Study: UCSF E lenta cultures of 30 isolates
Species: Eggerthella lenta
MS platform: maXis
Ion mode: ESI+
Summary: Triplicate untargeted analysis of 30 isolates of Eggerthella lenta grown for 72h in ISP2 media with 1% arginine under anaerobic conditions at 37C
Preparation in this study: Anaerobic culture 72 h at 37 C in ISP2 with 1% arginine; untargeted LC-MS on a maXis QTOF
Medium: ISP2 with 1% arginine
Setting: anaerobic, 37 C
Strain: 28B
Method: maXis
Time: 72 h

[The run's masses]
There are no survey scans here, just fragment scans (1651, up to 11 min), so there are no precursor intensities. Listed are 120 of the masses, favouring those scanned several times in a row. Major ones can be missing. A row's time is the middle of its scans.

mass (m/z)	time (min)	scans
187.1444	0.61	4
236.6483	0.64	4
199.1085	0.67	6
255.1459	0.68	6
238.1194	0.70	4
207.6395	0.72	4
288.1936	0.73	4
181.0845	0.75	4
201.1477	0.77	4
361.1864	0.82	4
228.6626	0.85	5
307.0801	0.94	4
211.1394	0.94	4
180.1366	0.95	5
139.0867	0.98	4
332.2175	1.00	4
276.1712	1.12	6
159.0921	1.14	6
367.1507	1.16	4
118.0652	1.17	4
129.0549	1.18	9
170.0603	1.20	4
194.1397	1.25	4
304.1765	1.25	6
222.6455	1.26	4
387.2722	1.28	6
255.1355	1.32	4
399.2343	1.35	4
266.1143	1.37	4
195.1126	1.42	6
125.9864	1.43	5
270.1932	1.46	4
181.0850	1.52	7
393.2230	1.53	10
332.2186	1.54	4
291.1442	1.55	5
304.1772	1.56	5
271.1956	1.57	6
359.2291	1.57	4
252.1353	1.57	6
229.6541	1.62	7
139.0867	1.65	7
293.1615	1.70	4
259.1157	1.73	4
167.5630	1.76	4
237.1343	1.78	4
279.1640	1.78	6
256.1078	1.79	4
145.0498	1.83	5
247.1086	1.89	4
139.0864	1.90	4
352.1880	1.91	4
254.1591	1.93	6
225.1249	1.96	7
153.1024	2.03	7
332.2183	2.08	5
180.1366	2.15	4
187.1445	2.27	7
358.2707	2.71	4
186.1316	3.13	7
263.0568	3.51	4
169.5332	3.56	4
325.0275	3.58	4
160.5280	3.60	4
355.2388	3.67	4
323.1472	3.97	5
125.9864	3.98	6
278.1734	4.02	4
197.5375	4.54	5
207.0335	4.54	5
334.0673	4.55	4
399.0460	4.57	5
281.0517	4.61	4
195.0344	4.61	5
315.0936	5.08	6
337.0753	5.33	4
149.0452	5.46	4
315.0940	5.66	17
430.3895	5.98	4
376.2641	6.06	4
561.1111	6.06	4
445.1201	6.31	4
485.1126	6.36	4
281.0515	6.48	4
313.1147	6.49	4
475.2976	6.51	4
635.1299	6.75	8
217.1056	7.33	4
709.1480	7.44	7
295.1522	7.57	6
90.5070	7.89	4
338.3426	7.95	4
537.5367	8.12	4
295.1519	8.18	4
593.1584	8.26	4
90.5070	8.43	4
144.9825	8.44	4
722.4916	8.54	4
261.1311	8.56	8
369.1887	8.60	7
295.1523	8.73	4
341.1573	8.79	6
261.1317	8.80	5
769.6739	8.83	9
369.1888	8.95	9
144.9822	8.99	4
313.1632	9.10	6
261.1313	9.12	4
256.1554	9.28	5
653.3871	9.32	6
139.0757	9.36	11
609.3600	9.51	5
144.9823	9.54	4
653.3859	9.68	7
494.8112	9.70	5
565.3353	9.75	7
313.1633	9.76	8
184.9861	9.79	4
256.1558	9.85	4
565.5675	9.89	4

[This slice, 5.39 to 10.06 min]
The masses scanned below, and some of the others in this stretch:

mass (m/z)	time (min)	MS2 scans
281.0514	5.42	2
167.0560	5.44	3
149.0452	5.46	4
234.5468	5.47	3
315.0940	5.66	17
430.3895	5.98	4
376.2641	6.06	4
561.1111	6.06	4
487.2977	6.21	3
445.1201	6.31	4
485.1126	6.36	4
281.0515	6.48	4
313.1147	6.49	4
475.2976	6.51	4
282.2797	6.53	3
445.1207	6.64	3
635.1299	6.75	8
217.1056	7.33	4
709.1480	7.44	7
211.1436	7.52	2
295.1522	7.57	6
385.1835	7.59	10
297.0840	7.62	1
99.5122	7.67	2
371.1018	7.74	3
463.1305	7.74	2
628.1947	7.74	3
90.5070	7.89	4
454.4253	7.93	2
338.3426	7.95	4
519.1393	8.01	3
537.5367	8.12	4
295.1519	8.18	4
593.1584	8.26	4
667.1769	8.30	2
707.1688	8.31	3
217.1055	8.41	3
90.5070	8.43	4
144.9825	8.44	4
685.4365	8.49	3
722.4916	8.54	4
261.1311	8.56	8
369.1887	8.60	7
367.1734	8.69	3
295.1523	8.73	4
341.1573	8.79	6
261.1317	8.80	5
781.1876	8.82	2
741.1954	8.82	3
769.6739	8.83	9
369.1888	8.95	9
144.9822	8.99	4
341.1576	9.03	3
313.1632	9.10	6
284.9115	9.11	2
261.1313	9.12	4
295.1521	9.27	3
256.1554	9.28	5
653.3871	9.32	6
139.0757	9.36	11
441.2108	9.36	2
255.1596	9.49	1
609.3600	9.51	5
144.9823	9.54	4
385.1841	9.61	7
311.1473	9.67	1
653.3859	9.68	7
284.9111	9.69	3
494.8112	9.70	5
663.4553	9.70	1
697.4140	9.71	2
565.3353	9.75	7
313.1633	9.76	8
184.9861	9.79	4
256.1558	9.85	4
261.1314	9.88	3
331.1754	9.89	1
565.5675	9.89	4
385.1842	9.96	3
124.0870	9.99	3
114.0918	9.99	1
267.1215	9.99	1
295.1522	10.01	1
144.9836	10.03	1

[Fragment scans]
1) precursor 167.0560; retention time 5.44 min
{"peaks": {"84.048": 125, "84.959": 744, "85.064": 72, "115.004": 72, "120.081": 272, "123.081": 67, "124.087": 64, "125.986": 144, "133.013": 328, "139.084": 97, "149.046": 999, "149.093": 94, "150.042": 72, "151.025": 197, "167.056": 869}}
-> Reads as siloxane background ion. A better scan would help confirm this.

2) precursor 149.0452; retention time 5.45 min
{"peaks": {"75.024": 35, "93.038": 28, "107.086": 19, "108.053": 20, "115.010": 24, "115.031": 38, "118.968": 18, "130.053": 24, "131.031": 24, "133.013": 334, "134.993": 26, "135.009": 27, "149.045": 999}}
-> Best ion formula, uncertain: C5H9O5+.
Peaks:
  m/z 133.013 C4H5O5+ (loss of CH4)
  m/z 149.045 C5H9O5+ (precursor)
Ranked candidates for C5H8O5 [M+H]+:
  Ribono-1,4-lactone, O=C1OC(CO)C(O)C1O, p=0.16
  none of these, p=0.84

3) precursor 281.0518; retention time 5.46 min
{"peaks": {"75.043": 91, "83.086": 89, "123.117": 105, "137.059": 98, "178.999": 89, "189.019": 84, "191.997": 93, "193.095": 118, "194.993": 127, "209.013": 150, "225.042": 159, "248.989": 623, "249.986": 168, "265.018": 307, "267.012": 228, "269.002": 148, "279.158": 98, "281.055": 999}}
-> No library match. Formula: undetermined.

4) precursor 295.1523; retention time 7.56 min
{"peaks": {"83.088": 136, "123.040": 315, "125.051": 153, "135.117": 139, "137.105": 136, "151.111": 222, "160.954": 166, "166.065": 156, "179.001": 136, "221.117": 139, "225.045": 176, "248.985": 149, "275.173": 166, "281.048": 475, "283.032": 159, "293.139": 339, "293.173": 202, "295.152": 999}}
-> Best ion formula, uncertain: C14H24NaO5+. The call may need more than this one scan. Some main peaks are unassigned, so the spectrum may be mixed.

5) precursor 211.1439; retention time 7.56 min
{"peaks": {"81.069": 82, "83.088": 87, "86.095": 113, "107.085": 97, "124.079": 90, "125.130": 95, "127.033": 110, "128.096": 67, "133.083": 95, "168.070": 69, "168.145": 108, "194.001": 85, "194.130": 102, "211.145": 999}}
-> Best ion formula, uncertain: C11H19N2O2+. A better scan would help confirm this.

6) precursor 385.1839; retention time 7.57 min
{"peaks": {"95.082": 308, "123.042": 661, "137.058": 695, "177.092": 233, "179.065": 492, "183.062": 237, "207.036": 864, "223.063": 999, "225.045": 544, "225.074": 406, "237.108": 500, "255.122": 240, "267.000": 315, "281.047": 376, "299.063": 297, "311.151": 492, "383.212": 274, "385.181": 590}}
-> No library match. Formula: undetermined.

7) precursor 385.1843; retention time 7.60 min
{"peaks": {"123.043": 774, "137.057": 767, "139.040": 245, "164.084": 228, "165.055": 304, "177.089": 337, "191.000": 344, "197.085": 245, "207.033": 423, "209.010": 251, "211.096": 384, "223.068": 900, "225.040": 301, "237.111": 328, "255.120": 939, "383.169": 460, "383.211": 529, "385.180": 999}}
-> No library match. Formula: undetermined. Low-mass fragments fit 139.040 C7H7O3+.

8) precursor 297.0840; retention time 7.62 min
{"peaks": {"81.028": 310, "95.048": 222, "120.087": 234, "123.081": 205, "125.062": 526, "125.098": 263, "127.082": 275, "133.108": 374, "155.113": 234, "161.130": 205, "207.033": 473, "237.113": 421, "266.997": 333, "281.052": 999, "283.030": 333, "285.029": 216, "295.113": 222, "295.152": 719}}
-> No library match. Formula: undetermined. Low-mass fragments fit 123.081 C8H11O+.

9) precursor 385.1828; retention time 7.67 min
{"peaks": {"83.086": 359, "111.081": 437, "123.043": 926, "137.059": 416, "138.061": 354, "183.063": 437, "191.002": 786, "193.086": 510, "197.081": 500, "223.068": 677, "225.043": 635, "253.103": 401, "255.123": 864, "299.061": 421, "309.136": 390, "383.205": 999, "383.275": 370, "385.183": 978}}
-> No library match. Formula: undetermined. Low-mass fragments fit 111.081 C7H11O+, 83.086 C6H11+.

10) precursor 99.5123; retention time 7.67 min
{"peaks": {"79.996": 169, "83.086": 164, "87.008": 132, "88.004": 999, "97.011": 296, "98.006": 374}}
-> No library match. Formula: undetermined.

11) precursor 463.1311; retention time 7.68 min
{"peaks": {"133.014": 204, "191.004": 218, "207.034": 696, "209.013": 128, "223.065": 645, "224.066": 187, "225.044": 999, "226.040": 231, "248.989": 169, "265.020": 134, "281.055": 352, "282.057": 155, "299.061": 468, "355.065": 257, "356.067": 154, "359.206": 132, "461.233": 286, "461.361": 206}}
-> Reads as siloxane background ion.

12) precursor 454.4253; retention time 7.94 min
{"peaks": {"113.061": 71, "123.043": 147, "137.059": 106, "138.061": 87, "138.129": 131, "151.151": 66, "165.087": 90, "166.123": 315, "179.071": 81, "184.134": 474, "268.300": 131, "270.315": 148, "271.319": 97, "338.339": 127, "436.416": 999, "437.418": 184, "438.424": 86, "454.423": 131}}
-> The ion is C28H56NO3+.
Peaks:
  m/z 113.061 C6H9O2+
  m/z 138.129 C9H16N+
  m/z 166.123 C10H16NO+
  m/z 184.134 C10H18NO2+
  m/z 268.300 C18H38N+ (loss of C10H18O3)
  m/z 270.315 C18H40N+ (loss of C10H16O3)
  m/z 436.416 C28H54NO2+ (loss of H2O)
  m/z 454.423 C28H56NO3+ (precursor)

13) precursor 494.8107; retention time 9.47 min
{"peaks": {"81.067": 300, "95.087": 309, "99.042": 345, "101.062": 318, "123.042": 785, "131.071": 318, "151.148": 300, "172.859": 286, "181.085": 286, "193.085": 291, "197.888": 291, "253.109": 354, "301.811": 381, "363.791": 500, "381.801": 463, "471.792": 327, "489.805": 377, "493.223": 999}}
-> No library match. Formula: undetermined. Low-mass fragments fit 151.148 C11H19+, 131.071 C6H11O3+, 95.087 C7H11+.

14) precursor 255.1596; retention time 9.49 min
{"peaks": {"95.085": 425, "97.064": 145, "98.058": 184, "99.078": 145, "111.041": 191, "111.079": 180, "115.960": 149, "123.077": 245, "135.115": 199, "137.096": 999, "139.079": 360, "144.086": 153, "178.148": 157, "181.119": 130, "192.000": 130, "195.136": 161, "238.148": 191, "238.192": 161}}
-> Best ion formula, uncertain: C14H23O4+. Some main peaks are unassigned, so the spectrum may be mixed.

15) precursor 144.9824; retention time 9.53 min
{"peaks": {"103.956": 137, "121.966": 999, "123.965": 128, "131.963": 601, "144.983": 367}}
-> Reads as inorganic or metal-containing ion.

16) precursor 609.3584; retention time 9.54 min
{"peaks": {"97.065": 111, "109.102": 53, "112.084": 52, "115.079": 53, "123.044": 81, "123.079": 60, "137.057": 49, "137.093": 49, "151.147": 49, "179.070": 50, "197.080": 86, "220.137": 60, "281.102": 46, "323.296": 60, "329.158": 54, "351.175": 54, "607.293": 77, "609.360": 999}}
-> Best ion formula, uncertain: C31H54NaO10+. A better scan would help confirm this.

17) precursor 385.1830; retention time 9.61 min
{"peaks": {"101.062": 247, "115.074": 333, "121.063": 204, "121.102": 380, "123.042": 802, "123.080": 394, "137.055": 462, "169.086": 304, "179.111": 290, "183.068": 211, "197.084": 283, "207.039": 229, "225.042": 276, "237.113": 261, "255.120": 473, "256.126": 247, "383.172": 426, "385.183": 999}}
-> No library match. Formula: undetermined. Low-mass fragments fit 121.102 C9H13+.

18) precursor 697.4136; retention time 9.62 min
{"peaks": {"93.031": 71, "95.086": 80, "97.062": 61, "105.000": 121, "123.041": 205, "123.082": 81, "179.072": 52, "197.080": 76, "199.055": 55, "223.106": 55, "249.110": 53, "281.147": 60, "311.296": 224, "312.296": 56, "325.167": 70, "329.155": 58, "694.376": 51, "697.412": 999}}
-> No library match. Formula: undetermined. Low-mass fragments fit 95.086 C7H11+.

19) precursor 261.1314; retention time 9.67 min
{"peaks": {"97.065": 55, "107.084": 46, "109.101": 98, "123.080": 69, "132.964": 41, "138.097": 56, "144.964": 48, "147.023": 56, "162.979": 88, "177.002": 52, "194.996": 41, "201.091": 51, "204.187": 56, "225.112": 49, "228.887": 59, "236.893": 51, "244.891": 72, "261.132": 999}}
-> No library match. Formula: undetermined. Low-mass fragments fit 109.101 C8H13+.

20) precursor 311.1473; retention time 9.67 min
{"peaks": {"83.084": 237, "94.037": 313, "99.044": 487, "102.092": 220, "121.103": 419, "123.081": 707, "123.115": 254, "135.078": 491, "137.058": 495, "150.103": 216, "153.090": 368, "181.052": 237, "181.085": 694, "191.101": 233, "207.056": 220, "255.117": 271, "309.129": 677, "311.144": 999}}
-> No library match. Formula: undetermined. Low-mass fragments fit 102.092 C5H12NO+.

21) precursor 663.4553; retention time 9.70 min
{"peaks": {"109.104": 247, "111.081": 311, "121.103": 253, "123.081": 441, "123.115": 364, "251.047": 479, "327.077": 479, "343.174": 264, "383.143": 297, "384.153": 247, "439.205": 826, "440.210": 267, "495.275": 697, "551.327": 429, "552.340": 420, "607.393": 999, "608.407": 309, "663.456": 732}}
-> C42H64O4P+; most likely C42H63O4P as [M+H]+. No structure assigned. Class: Organic phosphoric acids and derivatives.
Peaks:
  m/z 111.081 C7H11O+
  m/z 123.081 C8H11O+
  m/z 251.047 C12H12O4P+
  m/z 327.077 C18H16O4P+
  m/z 383.143 C22H24O4P+
  m/z 439.205 C26H32O4P+
  m/z 551.327 C34H48O4P+ (loss of C8H16)
  m/z 552.340 C34H49O4P+•
  m/z 607.393 C38H56O4P+ (loss of C4H8)
Ranked candidates for C42H63O4P [M+H]+:
  Tris(2,4-di-tert-butylphenyl)phosphate, CC(C)(C)c1ccc(OP(=O)(Oc2ccc(C(C)(C)C)cc2C(C)(C)C)Oc2ccc(C(C)(C)C)cc2C(C)(C)C)c(C(C)(C)C)c1, p=0.20
  tris(2,6-ditert-butylphenyl) phosphate, CC(C)(C)c1cccc(C(C)(C)C)c1OP(=O)(Oc1c(C(C)(C)C)cccc1C(C)(C)C)Oc1c(C(C)(C)C)cccc1C(C)(C)C, p=0.03
  none of these, p=0.77

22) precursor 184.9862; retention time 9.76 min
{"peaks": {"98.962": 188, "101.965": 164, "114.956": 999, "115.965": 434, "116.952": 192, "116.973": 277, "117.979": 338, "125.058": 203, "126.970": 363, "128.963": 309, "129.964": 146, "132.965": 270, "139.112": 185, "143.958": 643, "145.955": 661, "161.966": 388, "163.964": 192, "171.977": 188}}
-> Reads as inorganic or metal-containing ion.

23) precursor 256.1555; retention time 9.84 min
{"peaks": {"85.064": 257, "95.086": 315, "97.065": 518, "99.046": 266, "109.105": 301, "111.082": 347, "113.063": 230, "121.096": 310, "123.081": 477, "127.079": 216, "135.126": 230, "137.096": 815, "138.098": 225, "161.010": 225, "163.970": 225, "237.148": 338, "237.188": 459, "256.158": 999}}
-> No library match. Candidate ion formulas, none certain: C13H22NO4+, score 0.09. Low-mass fragments fit 95.086 C7H11+.

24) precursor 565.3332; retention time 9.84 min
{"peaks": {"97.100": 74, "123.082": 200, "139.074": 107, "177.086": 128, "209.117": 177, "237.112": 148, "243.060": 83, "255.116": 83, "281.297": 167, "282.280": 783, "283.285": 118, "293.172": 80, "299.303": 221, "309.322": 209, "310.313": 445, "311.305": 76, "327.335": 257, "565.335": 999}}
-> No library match. Formula: undetermined. Low-mass fragments fit 123.082 C8H11O+.

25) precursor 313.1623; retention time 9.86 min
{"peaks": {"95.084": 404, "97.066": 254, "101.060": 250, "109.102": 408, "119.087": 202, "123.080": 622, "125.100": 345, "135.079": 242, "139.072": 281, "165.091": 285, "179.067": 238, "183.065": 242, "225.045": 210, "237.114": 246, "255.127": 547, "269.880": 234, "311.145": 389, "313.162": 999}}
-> Best ion formula, uncertain: C14H26NaO6+. The call may need more than this one scan.

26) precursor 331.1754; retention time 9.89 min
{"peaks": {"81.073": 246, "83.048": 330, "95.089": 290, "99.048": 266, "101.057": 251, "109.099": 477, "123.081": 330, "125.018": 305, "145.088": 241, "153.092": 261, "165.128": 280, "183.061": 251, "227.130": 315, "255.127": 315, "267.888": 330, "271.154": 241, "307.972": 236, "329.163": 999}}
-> Best ion formula, uncertain: C16H27O7+. This ion alone may not settle the call. Some main peaks are unassigned, so the spectrum may be mixed.

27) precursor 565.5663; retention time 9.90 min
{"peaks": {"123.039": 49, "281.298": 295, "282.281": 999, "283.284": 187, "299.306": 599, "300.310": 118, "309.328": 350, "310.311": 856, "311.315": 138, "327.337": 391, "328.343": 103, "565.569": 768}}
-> [M+H]+ of C36H72N2O2; probably N-[2-(hexadecanoylamino)ethyl]octadecanamide, CCCCCCCCCCCCCCCCCC(=O)NCCNC(=O)CCCCCCCCCCCCCCC or a near isomer.
Peaks:
  m/z 282.281 C18H36NO+
  m/z 299.306 C18H39N2O+
  m/z 309.328 C20H41N2+
  m/z 310.311 C20H40NO+
  m/z 327.337 C20H43N2O+
  m/z 565.569 C36H73N2O2+ (precursor)

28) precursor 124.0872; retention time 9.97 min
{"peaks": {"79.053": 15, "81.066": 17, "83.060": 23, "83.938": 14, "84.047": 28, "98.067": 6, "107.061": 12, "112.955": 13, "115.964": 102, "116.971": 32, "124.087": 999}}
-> The ion is C6H10N3+. A better scan would help confirm this.

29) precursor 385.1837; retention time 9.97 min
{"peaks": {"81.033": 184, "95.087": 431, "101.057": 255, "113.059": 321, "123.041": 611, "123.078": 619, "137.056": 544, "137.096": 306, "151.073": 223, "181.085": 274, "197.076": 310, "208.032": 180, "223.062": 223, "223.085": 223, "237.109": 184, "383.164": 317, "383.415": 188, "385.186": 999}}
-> Best ion formula, uncertain: C19H29O8+. A better scan would help confirm this. Some main peaks are unassigned, so the spectrum may be mixed.

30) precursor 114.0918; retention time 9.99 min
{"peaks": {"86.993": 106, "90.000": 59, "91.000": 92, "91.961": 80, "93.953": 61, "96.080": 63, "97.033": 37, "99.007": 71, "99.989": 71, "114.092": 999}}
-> The ion is C6H12NO+.

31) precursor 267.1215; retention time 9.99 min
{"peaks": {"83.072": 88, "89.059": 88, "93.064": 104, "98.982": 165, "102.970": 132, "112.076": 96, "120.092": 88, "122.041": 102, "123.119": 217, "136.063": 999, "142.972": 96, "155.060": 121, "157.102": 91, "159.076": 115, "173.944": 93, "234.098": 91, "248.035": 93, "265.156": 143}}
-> C10H15N6O3+; most likely C10H14N6O3 as [M+H]+. No structure assigned. A better scan would help confirm this.
Peaks:
  m/z 89.059 C4H9O2+ (loss of C6H6N6O)
  m/z 112.076 C6H10NO+ (loss of C4H5N5O2)
  m/z 136.063 C5H6N5+ (loss of C5H9NO3)

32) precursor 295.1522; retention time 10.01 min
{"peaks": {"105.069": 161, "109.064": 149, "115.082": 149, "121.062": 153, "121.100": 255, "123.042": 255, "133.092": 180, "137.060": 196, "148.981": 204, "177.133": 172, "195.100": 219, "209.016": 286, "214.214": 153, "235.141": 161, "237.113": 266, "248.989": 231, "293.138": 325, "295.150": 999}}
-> Best ion formula, uncertain: C14H24NaO5+.

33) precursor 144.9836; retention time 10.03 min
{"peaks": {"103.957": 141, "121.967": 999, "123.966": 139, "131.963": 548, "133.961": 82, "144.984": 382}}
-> Reads as inorganic or metal-containing ion.

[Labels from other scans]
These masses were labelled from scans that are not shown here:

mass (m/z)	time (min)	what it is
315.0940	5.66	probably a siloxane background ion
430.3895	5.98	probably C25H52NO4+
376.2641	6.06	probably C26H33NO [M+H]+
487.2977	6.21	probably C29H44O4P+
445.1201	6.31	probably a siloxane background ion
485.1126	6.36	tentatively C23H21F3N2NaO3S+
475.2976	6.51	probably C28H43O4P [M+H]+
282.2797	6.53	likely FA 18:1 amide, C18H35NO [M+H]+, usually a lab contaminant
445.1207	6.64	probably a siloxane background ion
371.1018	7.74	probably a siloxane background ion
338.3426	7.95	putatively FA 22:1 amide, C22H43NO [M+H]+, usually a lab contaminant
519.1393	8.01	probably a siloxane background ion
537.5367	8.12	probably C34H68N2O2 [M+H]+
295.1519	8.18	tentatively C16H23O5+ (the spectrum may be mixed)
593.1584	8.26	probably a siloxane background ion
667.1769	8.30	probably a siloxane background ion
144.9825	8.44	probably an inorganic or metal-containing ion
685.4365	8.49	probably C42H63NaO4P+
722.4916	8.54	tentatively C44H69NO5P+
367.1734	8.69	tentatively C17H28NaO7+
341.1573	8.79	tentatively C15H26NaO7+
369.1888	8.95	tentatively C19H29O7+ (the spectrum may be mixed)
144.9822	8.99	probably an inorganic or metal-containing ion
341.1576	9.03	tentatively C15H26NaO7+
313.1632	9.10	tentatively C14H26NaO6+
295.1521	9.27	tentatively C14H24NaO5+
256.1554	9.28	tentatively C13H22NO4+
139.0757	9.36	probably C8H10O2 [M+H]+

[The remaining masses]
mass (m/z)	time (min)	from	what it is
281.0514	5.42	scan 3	unlabelled
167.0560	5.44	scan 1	probably a siloxane background ion
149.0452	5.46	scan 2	tentatively C5H9O5+
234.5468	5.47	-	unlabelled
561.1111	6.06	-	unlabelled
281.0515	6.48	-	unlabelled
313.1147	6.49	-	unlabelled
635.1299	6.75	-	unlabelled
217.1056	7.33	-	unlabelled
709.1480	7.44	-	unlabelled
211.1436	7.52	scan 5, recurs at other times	tentatively C11H19N2O2+ (perhaps background, or a peak's tail)
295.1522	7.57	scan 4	tentatively C14H24NaO5+ (the spectrum may be mixed)
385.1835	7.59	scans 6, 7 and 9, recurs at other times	unlabelled (perhaps background, or a peak's tail)
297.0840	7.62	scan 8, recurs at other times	unlabelled (perhaps background, or a peak's tail)
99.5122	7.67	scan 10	unlabelled
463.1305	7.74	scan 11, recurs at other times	probably a siloxane background ion (perhaps background, or a peak's tail)
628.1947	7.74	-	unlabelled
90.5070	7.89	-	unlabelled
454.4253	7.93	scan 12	C28H56NO3+
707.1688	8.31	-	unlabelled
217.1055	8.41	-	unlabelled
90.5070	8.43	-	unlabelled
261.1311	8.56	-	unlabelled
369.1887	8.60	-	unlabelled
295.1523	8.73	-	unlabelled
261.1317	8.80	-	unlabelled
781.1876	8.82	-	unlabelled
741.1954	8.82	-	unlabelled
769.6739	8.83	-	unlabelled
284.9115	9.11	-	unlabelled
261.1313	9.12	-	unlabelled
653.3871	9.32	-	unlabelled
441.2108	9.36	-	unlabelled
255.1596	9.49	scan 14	tentatively C14H23O4+ (the spectrum may be mixed)
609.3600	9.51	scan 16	tentatively C31H54NaO10+
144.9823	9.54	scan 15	probably an inorganic or metal-containing ion
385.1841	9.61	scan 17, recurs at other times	unlabelled (perhaps background, or a peak's tail)
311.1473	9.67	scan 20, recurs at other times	unlabelled (perhaps background, or a peak's tail)
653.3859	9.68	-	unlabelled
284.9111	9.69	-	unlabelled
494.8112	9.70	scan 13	unlabelled
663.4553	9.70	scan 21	probably C42H63O4P [M+H]+
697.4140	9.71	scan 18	unlabelled
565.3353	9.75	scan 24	unlabelled
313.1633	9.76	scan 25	tentatively C14H26NaO6+
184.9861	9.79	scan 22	probably an inorganic or metal-containing ion
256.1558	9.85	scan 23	unlabelled
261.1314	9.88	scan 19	unlabelled
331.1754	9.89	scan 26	tentatively C16H27O7+ (the spectrum may be mixed)
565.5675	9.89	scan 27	likely N-[2-(hexadecanoylamino)ethyl]octadecanamide or an isomer, C36H72N2O2 [M+H]+, usually a lab contaminant
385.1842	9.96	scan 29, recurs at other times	tentatively C19H29O8+ (the spectrum may be mixed) (perhaps background, or a peak's tail)
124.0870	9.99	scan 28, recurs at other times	probably C6H10N3+ (perhaps background, or a peak's tail)
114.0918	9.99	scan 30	probably C6H12NO+
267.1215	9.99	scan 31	probably C10H14N6O3 [M+H]+
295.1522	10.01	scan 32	tentatively C14H24NaO5+
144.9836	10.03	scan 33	probably an inorganic or metal-containing ion